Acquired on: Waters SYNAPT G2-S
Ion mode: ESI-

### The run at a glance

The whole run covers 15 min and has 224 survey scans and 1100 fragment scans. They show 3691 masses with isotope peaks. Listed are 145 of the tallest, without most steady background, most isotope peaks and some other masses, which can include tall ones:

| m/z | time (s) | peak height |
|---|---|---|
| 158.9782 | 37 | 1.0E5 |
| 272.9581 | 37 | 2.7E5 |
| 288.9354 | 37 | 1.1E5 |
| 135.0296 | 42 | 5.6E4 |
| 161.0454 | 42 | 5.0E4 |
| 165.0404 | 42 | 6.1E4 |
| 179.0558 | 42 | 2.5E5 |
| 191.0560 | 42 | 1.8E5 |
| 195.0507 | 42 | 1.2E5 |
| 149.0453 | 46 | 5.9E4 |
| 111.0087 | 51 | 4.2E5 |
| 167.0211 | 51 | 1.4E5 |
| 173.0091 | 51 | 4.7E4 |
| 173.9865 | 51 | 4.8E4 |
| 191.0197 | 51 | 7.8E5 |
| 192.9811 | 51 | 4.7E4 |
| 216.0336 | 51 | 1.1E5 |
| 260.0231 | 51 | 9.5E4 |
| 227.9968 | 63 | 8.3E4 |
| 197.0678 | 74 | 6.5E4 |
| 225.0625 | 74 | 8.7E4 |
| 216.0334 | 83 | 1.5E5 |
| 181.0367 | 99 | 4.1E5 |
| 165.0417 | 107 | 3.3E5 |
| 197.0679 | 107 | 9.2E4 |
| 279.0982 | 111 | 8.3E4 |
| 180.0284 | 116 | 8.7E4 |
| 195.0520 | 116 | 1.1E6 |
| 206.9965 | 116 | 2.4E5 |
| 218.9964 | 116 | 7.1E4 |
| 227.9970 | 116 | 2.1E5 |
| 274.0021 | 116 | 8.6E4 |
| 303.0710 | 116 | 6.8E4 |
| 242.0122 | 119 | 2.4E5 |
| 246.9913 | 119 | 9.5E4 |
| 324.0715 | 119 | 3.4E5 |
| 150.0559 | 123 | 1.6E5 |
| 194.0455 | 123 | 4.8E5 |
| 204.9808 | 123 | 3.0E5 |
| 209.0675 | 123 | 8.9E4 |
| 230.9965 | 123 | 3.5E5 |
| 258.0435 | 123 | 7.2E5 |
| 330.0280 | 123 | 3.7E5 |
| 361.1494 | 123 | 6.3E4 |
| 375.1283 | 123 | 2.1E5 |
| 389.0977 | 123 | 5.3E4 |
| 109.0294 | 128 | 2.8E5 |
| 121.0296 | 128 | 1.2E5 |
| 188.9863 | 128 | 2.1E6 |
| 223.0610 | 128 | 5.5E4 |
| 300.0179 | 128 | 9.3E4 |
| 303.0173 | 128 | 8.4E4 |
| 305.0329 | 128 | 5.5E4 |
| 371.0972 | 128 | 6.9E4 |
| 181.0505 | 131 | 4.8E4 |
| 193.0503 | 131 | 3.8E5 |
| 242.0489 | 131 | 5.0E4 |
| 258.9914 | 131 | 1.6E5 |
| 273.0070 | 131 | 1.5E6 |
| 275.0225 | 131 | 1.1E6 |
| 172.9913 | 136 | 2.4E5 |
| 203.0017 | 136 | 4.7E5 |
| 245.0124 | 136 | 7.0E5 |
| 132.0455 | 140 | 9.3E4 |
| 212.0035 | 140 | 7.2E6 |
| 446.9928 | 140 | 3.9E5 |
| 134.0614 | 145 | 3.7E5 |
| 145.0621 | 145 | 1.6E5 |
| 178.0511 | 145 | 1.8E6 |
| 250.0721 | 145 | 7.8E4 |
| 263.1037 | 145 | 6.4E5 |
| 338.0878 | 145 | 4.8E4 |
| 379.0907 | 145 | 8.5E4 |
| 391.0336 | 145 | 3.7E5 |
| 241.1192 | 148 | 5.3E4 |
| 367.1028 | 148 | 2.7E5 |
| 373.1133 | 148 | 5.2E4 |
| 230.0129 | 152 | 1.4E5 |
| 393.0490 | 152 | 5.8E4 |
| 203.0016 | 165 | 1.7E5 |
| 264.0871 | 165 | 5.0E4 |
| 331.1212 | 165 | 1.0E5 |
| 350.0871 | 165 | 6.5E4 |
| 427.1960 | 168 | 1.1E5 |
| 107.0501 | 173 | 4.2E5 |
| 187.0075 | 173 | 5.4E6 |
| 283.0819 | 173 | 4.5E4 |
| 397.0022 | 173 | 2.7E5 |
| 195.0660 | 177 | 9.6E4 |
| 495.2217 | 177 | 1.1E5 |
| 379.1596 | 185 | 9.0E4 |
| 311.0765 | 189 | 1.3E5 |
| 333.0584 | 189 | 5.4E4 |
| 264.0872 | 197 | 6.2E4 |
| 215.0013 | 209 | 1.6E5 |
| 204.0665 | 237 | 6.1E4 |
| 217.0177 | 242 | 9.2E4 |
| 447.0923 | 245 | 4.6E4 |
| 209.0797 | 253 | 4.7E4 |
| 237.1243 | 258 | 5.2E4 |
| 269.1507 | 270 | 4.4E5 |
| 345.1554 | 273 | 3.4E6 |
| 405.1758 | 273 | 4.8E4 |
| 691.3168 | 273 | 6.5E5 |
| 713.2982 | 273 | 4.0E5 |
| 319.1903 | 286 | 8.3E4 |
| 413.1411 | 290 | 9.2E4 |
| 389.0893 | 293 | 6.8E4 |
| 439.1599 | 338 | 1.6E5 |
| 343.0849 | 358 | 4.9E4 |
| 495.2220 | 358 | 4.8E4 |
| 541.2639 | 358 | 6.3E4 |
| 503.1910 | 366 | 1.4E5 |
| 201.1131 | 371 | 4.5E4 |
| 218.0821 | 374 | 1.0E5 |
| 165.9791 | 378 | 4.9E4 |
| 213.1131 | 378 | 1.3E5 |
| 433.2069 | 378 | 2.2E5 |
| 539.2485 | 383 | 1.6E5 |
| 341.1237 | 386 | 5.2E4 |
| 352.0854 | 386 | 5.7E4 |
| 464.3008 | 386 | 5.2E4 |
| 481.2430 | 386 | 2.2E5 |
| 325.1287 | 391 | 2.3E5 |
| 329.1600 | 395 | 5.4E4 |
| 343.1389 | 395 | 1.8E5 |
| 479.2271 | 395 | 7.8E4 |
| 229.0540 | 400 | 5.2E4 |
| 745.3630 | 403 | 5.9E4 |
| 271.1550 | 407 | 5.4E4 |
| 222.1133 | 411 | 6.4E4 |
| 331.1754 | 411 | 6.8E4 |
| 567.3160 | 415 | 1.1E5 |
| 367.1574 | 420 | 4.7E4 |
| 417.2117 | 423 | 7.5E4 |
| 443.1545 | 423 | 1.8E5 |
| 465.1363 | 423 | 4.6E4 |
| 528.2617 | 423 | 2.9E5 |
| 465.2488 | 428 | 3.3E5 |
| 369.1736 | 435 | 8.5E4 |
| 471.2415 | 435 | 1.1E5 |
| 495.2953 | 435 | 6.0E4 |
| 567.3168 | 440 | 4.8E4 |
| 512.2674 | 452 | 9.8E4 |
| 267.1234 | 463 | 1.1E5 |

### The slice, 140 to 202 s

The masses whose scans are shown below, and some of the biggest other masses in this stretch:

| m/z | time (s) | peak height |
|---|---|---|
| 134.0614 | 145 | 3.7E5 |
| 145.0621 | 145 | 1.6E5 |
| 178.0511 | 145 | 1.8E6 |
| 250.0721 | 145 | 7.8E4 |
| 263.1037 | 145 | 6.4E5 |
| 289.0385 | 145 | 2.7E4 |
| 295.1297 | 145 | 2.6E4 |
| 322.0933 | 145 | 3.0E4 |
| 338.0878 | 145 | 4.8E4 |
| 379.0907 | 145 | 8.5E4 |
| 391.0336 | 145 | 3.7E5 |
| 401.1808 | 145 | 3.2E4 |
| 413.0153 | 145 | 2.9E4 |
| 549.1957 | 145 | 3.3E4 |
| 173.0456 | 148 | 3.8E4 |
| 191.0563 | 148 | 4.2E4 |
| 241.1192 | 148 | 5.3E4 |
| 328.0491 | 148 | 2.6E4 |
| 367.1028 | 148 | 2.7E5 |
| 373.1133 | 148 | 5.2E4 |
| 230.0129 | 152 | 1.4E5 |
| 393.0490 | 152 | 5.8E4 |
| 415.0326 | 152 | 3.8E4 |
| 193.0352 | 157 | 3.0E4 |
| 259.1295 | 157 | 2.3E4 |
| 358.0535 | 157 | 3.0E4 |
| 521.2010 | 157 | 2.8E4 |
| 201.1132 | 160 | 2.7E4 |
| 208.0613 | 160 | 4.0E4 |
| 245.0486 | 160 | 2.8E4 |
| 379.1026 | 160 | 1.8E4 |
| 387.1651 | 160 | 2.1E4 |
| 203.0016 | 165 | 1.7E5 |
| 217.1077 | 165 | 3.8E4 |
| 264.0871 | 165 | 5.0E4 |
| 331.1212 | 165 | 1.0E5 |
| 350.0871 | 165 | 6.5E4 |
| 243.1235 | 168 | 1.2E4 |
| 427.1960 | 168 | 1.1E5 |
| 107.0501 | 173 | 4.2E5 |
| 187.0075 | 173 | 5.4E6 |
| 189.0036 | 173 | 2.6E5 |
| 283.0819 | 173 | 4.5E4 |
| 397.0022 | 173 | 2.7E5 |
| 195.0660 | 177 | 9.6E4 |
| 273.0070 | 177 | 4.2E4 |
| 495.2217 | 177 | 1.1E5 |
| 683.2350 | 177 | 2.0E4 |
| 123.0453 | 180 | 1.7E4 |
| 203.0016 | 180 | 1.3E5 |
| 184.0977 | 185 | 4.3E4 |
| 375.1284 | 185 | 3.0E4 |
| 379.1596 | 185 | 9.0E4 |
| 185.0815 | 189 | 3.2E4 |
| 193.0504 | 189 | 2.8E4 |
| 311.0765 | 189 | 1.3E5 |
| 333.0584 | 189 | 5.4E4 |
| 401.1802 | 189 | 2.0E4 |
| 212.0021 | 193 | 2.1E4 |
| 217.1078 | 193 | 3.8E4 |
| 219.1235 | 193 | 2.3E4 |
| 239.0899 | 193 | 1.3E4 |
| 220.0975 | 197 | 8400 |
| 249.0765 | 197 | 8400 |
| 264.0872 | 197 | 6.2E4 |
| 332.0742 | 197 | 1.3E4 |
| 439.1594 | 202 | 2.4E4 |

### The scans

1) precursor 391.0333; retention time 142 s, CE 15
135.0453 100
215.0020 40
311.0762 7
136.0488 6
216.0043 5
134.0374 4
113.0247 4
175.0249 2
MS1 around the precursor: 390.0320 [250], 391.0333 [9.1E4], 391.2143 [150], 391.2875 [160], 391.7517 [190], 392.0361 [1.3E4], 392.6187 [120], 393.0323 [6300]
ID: C14H15O11S-; most likely C14H16O11S as [M-H]-. No structure assigned. Class: Organooxygen compounds.
Annotated peaks: 135.0453 = C8H7O2-; 215.0020 = C8H7O5S-; 311.0762 = C14H15O8- (loss of SO3)
Chance of each structure for C14H16O11S [M-H]-: C=Cc1ccc(OC2OC(C(=O)O)C(O)C(O)C2O)c(OS(=O)(=O)O)c1 (in silico), p=0.06; C=Cc1ccc(OS(=O)(=O)O)c(OC2OC(C(=O)O)C(O)C(O)C2O)c1 (in silico), p=0.04; none of these, p=0.90

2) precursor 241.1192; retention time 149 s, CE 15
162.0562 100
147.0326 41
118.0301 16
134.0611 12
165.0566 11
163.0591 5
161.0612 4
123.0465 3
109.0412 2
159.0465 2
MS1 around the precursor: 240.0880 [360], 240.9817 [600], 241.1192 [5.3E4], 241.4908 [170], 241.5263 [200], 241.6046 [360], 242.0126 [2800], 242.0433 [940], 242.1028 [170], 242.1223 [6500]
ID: C11H17N2O4-; most likely C11H18N2O4 as [M-H]-. No structure assigned. Class: Carboxylic acids and derivatives. A better scan would help confirm this.
Annotated peaks: 118.0301 = C7H4NO-; 134.0611 = C8H8NO-; 162.0562 = C9H8NO2-; 165.0566 = C9H9O3- (loss of C2H8N2O)
Chance of each structure for C11H18N2O4 [M-H]-: CCC=CCC(=O)NC(CCC(N)=O)C(=O)O (in silico), p=0.11; none of these, p=0.89

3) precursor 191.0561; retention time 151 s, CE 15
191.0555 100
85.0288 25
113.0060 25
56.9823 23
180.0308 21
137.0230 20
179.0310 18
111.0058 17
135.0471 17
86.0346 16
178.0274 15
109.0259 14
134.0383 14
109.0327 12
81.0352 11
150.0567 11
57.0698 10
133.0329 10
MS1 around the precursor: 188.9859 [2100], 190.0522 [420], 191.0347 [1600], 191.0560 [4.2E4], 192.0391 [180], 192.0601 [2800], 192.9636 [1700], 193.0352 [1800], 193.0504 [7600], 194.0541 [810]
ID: C7H11O6-; most likely C7H12O6 as [M-H]-. No structure assigned. Some main peaks are unassigned, so the spectrum may be mixed.

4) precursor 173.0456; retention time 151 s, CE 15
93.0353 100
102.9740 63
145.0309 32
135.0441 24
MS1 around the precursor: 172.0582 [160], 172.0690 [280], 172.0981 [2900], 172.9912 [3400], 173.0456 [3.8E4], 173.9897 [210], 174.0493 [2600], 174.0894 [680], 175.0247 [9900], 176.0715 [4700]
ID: C7H9O5-; most likely C7H10O5 as [M-H]-. No structure assigned. Some main peaks are unassigned, so the spectrum may be mixed.

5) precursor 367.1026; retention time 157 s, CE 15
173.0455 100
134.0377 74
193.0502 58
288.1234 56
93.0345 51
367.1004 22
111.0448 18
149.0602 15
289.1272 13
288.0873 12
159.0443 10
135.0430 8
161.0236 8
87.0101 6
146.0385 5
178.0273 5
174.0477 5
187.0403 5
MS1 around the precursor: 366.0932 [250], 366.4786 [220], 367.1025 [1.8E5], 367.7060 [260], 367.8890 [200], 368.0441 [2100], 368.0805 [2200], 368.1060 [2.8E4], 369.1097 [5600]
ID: The ion is C17H19O9-. Class: Organooxygen compounds.
Annotated peaks: 87.0101 = C3H3O3-; 93.0345 = C6H5O-; 111.0448 = C6H7O2-; 149.0602 = C9H9O2-; 159.0443 = C10H7O2-; 161.0236 = C9H5O3-; 173.0455 = C7H9O5-; 187.0403 = C11H7O3-; 193.0502 = C10H9O4-; 367.1004 = precursor

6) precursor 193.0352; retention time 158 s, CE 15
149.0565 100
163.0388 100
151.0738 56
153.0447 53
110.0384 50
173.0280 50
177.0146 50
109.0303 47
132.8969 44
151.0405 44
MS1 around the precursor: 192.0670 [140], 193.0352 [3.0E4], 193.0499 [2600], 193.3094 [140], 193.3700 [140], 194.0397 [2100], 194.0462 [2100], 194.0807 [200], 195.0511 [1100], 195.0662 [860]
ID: Ion formula probably C6H9O7-. A better scan would help confirm this. Some main peaks are unassigned, so the spectrum may be mixed.

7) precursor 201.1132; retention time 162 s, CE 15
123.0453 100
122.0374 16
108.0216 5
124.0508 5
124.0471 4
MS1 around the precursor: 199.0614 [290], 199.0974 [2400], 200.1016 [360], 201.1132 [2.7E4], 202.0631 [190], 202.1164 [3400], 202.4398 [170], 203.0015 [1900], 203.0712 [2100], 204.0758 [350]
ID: The ion is C10H17O4-.
Annotated peaks: 123.0453 = C7H7O2-

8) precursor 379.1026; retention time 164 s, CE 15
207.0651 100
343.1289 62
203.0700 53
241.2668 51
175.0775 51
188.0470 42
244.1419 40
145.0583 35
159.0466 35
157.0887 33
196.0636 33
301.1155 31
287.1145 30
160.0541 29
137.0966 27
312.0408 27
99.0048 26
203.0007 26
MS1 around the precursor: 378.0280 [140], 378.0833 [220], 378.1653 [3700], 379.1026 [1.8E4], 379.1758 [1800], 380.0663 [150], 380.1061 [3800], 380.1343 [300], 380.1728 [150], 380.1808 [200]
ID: Ion formula probably C18H19O9-. Some main peaks are unassigned, so the spectrum may be mixed.

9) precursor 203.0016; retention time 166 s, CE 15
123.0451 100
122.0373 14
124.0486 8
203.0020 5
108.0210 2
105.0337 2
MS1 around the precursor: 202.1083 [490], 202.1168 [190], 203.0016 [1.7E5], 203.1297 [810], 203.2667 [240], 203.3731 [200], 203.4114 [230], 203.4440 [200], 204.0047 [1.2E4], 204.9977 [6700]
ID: The ion is C7H7O5S-. Class: Organic sulfuric acids and derivatives.
Annotated peaks: 123.0451 = C7H7O2- (loss of SO3); 203.0020 = precursor

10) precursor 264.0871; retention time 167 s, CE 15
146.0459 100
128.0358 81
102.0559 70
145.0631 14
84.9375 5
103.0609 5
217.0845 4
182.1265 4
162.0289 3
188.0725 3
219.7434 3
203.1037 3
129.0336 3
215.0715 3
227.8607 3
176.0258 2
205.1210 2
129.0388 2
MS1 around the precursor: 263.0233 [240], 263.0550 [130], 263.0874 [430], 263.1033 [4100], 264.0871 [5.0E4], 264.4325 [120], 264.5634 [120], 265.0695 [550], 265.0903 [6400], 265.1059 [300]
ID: [M-H]- of C13H15NO5, probably N-Phenylacetylglutamic acid, O=C(O)CCC(NC(=O)Cc1ccccc1)C(=O)O. Class: Carboxylic acids and derivatives.
Annotated peaks: 102.0559 = C4H8NO2-; 128.0358 = C5H6NO3-; 146.0459 = C5H8NO4- (piece *NC(CCC(=O)O)C(=O)O)
Chance of each structure for C13H15NO5 [M-H]-: N-Phenylacetylglutamic acid, O=C(O)CCC(NC(=O)Cc1ccccc1)C(=O)O, p=0.90; none of these, p=0.10

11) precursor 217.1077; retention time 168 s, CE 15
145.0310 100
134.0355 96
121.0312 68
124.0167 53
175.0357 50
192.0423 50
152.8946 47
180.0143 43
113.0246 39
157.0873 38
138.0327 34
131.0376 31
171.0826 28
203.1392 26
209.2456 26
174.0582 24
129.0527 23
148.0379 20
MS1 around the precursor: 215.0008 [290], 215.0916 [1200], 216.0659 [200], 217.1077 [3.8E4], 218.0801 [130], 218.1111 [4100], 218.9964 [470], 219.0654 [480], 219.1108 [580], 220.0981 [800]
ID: Ion formula probably C10H17O5-. Some main peaks are unassigned, so the spectrum may be mixed.

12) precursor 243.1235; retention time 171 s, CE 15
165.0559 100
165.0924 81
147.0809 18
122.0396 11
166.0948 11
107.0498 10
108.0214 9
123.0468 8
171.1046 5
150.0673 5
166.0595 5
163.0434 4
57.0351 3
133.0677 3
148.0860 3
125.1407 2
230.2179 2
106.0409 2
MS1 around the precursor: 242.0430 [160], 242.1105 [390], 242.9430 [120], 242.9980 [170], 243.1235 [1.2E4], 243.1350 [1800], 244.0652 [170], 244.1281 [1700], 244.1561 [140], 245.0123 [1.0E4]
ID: The ion is C12H19O5-.
Annotated peaks: 107.0498 = C7H7O-; 147.0809 = C10H11O-; 165.0559 = C9H9O3-; 165.0924 = C10H13O2- (loss of C2H6O3)

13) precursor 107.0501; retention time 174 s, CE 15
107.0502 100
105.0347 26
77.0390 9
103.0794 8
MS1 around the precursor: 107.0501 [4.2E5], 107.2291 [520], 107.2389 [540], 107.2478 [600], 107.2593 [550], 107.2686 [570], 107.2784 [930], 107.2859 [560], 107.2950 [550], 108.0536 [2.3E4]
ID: The ion is C7H7O-.

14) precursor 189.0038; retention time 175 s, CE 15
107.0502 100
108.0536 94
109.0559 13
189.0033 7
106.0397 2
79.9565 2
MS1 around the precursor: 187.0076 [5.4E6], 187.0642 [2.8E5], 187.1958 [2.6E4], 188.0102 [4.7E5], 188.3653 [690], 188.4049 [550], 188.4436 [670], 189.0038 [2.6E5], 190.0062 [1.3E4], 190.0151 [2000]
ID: Ion formula probably C7H7O4S-. The selected precursor is its M+2 isotope peak.

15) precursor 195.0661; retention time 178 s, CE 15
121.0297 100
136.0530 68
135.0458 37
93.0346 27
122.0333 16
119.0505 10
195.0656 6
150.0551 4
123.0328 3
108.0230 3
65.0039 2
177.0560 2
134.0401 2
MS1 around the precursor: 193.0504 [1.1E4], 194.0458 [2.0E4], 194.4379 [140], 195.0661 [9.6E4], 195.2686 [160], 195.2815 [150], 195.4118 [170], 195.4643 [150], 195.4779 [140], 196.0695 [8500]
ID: The ion is C10H11O4-.
Annotated peaks: 93.0346 = C6H5O-; 119.0505 = C8H7O- (loss of C2H4O3); 121.0297 = C7H5O2- (loss of C3H6O2); 135.0458 = C8H7O2- (loss of C2H4O2); 195.0656 = precursor

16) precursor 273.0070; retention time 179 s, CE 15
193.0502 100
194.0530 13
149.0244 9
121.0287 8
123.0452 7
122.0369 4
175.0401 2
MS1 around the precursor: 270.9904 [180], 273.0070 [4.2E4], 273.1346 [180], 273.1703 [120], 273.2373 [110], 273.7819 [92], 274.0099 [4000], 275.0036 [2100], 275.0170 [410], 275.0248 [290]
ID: C10H9O7S-; most likely C10H10O7S as [M-H]-. No structure assigned.
Annotated peaks: 121.0287 = C7H5O2-; 123.0452 = C7H7O2-; 149.0244 = C8H5O3-; 193.0502 = C10H9O4- (loss of SO3)

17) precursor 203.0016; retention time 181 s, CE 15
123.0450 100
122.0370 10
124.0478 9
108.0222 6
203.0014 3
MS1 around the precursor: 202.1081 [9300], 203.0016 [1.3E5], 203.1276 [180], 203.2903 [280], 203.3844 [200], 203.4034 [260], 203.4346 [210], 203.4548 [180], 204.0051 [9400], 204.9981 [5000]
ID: C7H7O5S-; most likely C7H8O5S as [M-H]-. No structure assigned. Class: Organic sulfuric acids and derivatives.
Annotated peaks: 123.0450 = C7H7O2- (loss of SO3); 203.0014 = precursor
Chance of each structure for C7H8O5S [M-H]-: 2-Methoxyphenol sulfate, COc1ccccc1OS(=O)(=O)O, p=0.26; 3-Methoxyphenol sulfate, COc1cccc(OS(=O)(=O)O)c1, p=0.07; none of these, p=0.67

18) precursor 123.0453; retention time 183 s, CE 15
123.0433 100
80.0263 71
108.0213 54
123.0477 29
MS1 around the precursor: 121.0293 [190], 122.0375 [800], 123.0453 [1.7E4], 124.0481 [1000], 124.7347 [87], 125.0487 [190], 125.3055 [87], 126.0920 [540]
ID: Appears at about the same time as scan 17, whose fragments include this mass, so it may be a piece broken off in the ion source. Going by this scan only: The ion is C7H7O2-. Possibly formed in the source.

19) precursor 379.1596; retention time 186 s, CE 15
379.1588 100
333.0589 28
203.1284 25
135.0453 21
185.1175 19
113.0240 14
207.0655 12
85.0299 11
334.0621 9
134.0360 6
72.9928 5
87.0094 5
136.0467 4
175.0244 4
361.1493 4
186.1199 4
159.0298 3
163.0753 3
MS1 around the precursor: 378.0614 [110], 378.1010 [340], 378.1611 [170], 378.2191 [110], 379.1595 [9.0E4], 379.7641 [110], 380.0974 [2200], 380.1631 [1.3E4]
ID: Ion formula probably C16H27O10-.
Annotated peaks: 72.9928 = C2HO3-; 85.0299 = C4H5O2-; 87.0094 = C3H3O3-; 113.0240 = C5H5O3-; 135.0453 = C8H7O2-; 159.0298 = C6H7O5-; 163.0753 = C10H11O2-; 175.0244 = C6H7O6-; 185.1175 = C10H17O3-; 203.1284 = C10H19O4-; 207.0655 = C11H11O4-; 361.1493 = C16H25O9- (loss of H2O); 379.1588 = precursor

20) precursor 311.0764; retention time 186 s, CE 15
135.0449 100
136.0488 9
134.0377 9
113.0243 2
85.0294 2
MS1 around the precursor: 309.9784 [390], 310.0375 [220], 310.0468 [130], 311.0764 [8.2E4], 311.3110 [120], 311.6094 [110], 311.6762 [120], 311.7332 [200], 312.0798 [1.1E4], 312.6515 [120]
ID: C14H15O8-; most likely C14H16O8 as [M-H]-. No structure assigned. Class: Organooxygen compounds.
Annotated peaks: 135.0449 = C8H7O2-
Chance of each structure for C14H16O8 [M-H]-: C=Cc1ccc(OC2OC(C(=O)O)C(O)C(O)C2O)c(O)c1, p=0.23; C=Cc1ccc(O)c(OC2OC(C(=O)O)C(O)C(O)C2O)c1 (in silico), p=0.03; none of these, p=0.74

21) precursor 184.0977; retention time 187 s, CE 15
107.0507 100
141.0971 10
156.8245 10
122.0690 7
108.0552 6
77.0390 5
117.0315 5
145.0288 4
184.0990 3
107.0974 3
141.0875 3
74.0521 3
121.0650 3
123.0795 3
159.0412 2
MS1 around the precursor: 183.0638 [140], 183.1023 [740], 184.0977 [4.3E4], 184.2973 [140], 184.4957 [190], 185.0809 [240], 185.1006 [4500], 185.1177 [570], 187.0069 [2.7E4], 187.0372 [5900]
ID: C9H14NO3-; most likely C9H15NO3 as [M-H]-. No structure assigned. A better scan would help confirm this.
Annotated peaks: 77.0390 = C6H5-; 107.0507 = C7H7O- (loss of C2H7NO2); 184.0990 = precursor

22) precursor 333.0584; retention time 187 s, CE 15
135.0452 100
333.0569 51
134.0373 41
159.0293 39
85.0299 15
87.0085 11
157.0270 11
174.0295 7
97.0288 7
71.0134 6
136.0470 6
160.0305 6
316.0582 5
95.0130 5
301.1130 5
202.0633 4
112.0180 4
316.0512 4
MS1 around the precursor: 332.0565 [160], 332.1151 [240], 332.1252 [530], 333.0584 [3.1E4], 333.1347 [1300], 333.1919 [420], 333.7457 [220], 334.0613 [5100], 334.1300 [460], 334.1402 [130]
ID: Elutes with scan 20, and together they fit one molecule, C14H16O8, as [M-H]- there and [M+Na-2H]- here. That would make the ion C14H14NaO8-.
Annotated peaks: 71.0134 = C3H3O2-; 85.0299 = C4H5O2-; 87.0085 = C3H3O3-; 95.0130 = C5H3O2-; 97.0288 = C5H5O2-; 135.0452 = C8H7O2-; 157.0270 = C8H6NaO2-; 159.0293 = C6H7O5-; 333.0569 = precursor

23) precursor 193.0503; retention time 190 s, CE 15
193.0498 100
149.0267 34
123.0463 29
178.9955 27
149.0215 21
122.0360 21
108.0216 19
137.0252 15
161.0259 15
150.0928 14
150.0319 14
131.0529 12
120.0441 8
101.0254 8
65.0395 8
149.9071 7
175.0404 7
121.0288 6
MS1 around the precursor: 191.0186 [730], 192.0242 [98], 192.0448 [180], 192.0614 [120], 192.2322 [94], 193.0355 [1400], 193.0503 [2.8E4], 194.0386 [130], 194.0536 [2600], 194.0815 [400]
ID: The ion is C10H9O4-.

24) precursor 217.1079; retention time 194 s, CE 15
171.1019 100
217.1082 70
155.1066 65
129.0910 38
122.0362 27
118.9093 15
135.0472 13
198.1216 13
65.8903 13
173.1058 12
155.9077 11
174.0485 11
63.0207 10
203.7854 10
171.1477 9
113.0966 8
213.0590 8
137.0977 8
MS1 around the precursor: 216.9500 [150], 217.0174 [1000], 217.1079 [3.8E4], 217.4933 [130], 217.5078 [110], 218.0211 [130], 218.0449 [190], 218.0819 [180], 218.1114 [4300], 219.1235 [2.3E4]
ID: The ion is C10H17O5-.
Annotated peaks: 113.0966 = C7H13O-; 129.0910 = C7H13O2- (loss of C3H4O3); 137.0977 = C9H13O- (loss of CH4O4); 155.1066 = C9H15O2- (loss of CH2O3); 171.1019 = C9H15O3- (loss of CH2O2); 217.1082 = precursor

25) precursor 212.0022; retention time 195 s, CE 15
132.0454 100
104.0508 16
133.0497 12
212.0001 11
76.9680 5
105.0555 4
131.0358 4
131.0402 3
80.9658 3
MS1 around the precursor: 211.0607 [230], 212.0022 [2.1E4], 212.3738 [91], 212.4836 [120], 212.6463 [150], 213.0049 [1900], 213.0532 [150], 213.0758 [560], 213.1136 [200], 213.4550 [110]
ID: C8H6NO4S-; most likely C8H7NO4S as [M-H]-. No structure assigned.
Annotated peaks: 104.0508 = C7H6N-; 132.0454 = C8H6NO- (loss of SO3); 212.0001 = precursor
Chance of each structure for C8H7NO4S [M-H]-: Indoxyl sulfate, O=S(=O)(O)Oc1c[nH]c2ccccc12, p=0.36; none of these, p=0.64

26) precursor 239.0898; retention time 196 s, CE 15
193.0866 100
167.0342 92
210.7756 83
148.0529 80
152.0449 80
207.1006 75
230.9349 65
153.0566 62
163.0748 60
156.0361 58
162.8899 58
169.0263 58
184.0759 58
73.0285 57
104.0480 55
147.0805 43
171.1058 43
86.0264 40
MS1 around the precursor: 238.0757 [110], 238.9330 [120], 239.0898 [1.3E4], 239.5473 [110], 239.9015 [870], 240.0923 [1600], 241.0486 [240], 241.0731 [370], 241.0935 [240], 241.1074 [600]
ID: The ion is C10H16NaO5-. Another ion of the same compound would help confirm this.

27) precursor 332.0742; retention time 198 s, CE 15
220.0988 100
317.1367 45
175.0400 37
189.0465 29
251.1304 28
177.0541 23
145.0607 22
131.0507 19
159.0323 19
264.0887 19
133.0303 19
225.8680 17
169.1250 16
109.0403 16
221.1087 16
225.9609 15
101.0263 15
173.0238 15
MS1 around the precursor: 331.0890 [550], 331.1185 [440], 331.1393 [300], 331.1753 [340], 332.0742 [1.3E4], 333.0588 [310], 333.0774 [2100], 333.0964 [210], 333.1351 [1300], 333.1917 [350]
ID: No confident match or formula.

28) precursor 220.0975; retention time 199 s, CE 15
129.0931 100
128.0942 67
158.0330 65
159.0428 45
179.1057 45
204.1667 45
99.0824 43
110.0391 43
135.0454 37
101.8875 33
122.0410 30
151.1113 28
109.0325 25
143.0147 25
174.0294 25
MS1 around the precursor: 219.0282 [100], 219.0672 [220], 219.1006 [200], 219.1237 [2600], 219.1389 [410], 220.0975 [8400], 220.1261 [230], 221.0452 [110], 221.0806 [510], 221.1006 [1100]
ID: Ion formula probably C12H14NO3-. A better scan would help confirm this. Some main peaks are unassigned, so the spectrum may be mixed.

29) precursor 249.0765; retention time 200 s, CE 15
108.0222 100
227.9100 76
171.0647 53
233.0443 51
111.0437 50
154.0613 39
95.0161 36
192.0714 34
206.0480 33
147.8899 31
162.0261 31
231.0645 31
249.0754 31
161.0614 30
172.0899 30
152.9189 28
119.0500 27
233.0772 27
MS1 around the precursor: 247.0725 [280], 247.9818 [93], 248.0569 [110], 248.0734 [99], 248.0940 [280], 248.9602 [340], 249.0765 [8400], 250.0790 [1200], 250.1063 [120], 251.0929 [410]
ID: Ion formula probably C13H13O5-.

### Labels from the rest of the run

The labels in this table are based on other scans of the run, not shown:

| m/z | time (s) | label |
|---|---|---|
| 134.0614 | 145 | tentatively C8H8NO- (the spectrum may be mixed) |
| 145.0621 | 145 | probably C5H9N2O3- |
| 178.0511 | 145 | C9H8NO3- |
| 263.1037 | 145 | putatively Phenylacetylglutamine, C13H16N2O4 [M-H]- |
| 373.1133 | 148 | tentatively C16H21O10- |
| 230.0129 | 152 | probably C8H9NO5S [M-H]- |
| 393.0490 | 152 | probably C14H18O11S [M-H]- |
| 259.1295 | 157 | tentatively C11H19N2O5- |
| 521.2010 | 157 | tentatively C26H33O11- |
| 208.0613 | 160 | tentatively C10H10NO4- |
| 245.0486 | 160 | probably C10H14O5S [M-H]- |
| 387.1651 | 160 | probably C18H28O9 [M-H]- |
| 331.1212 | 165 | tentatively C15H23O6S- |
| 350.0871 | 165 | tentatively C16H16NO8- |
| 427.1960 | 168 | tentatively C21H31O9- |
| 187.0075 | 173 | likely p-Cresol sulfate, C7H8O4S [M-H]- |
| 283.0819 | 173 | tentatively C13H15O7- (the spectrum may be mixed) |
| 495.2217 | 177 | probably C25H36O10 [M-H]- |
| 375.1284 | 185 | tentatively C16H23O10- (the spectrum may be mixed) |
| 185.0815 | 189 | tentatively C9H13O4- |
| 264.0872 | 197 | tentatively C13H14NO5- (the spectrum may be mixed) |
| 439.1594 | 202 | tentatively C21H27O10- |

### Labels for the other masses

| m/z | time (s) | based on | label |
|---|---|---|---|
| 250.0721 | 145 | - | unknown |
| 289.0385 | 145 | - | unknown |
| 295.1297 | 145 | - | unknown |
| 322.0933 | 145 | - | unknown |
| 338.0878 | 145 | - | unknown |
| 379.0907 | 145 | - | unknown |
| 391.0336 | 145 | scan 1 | probably C14H16O11S [M-H]- |
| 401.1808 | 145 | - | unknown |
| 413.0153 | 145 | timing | probably [M+Na-2H]- of the molecule that gives 391.0336 (C14H16O11S) |
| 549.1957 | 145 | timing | probably [2M+Na-2H]- of the molecule that gives 263.1037 (putatively Phenylacetylglutamine) |
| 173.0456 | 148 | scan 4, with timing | C7H9O5-, probably an in-source fragment of the molecule that gives 367.1028 (C17H19O9-) |
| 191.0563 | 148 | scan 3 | probably C7H12O6 [M-H]- (the spectrum may be mixed) |
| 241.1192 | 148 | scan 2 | probably C11H18N2O4 [M-H]- |
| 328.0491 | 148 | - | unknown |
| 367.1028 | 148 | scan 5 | C17H19O9- |
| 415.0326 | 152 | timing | probably [M+Na-2H]- of the molecule that gives 393.0490 (C14H18O11S) |
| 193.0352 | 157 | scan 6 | tentatively C6H9O7- (the spectrum may be mixed) |
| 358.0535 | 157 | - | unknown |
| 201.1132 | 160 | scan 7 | C10H17O4- |
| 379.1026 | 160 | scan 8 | tentatively C18H19O9- (the spectrum may be mixed) |
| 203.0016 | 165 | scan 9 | C7H7O5S- |
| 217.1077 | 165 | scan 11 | tentatively C10H17O5- (the spectrum may be mixed) |
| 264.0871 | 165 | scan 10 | likely N-Phenylacetylglutamic acid, C13H15NO5 [M-H]- |
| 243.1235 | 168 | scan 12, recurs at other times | C12H19O5- (perhaps background, or a peak's tail) |
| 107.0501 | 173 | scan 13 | probably C7H7O- |
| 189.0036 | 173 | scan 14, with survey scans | probably an isotope peak of 187.0075 |
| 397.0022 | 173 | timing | probably [2M+Na-2H]- of the molecule that gives 187.0075 (likely p-Cresol sulfate) |
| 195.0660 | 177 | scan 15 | C10H11O4- |
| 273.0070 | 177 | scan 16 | probably C10H10O7S [M-H]- |
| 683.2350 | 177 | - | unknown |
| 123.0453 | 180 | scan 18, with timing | C7H7O2-, probably an in-source fragment of the molecule that gives 203.0016 (C7H8O5S) |
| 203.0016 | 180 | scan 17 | probably C7H8O5S [M-H]- |
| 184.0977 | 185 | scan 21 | probably C9H15NO3 [M-H]- |
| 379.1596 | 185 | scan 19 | tentatively C16H27O10- |
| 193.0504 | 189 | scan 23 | probably C10H9O4- |
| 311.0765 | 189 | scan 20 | probably C14H16O8 [M-H]- |
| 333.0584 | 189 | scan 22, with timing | probably [M+Na-2H]- of the molecule that gives 311.0765 (C14H16O8) |
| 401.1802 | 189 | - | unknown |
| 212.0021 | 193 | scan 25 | probably C8H7NO4S [M-H]- |
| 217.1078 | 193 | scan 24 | C10H17O5- |
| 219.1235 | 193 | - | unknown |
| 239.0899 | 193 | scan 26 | probably C10H16NaO5- |
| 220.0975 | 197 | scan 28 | tentatively C12H14NO3- (the spectrum may be mixed) |
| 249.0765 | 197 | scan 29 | tentatively C13H13O5- |
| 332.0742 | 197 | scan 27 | unknown |

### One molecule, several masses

- At 145 s, 2 masses probably come from one molecule, putatively Phenylacetylglutamine (C13H16N2O4): 263.1037 [M-H]- and 549.1957 [2M+Na-2H]-.
- At 145 s, 2 masses probably come from one molecule, C14H16O11S: 391.0336 [M-H]- and 413.0153 [M+Na-2H]-.
- At 152 s, 2 masses probably come from one molecule, C14H18O11S: 393.0490 [M-H]- and 415.0326 [M+Na-2H]-.
- At 173 s, 2 masses probably come from one molecule, likely p-Cresol sulfate (C7H8O4S): 187.0075 [M-H]- and 397.0022 [2M+Na-2H]-.
- At 180 s, 2 masses probably come from one molecule, C7H8O5S: 203.0016 [M-H]- and 123.0453 fragment.
- At 189 s, 2 masses probably come from one molecule, C14H16O8: 311.0765 [M-H]- and 333.0584 [M+Na-2H]-.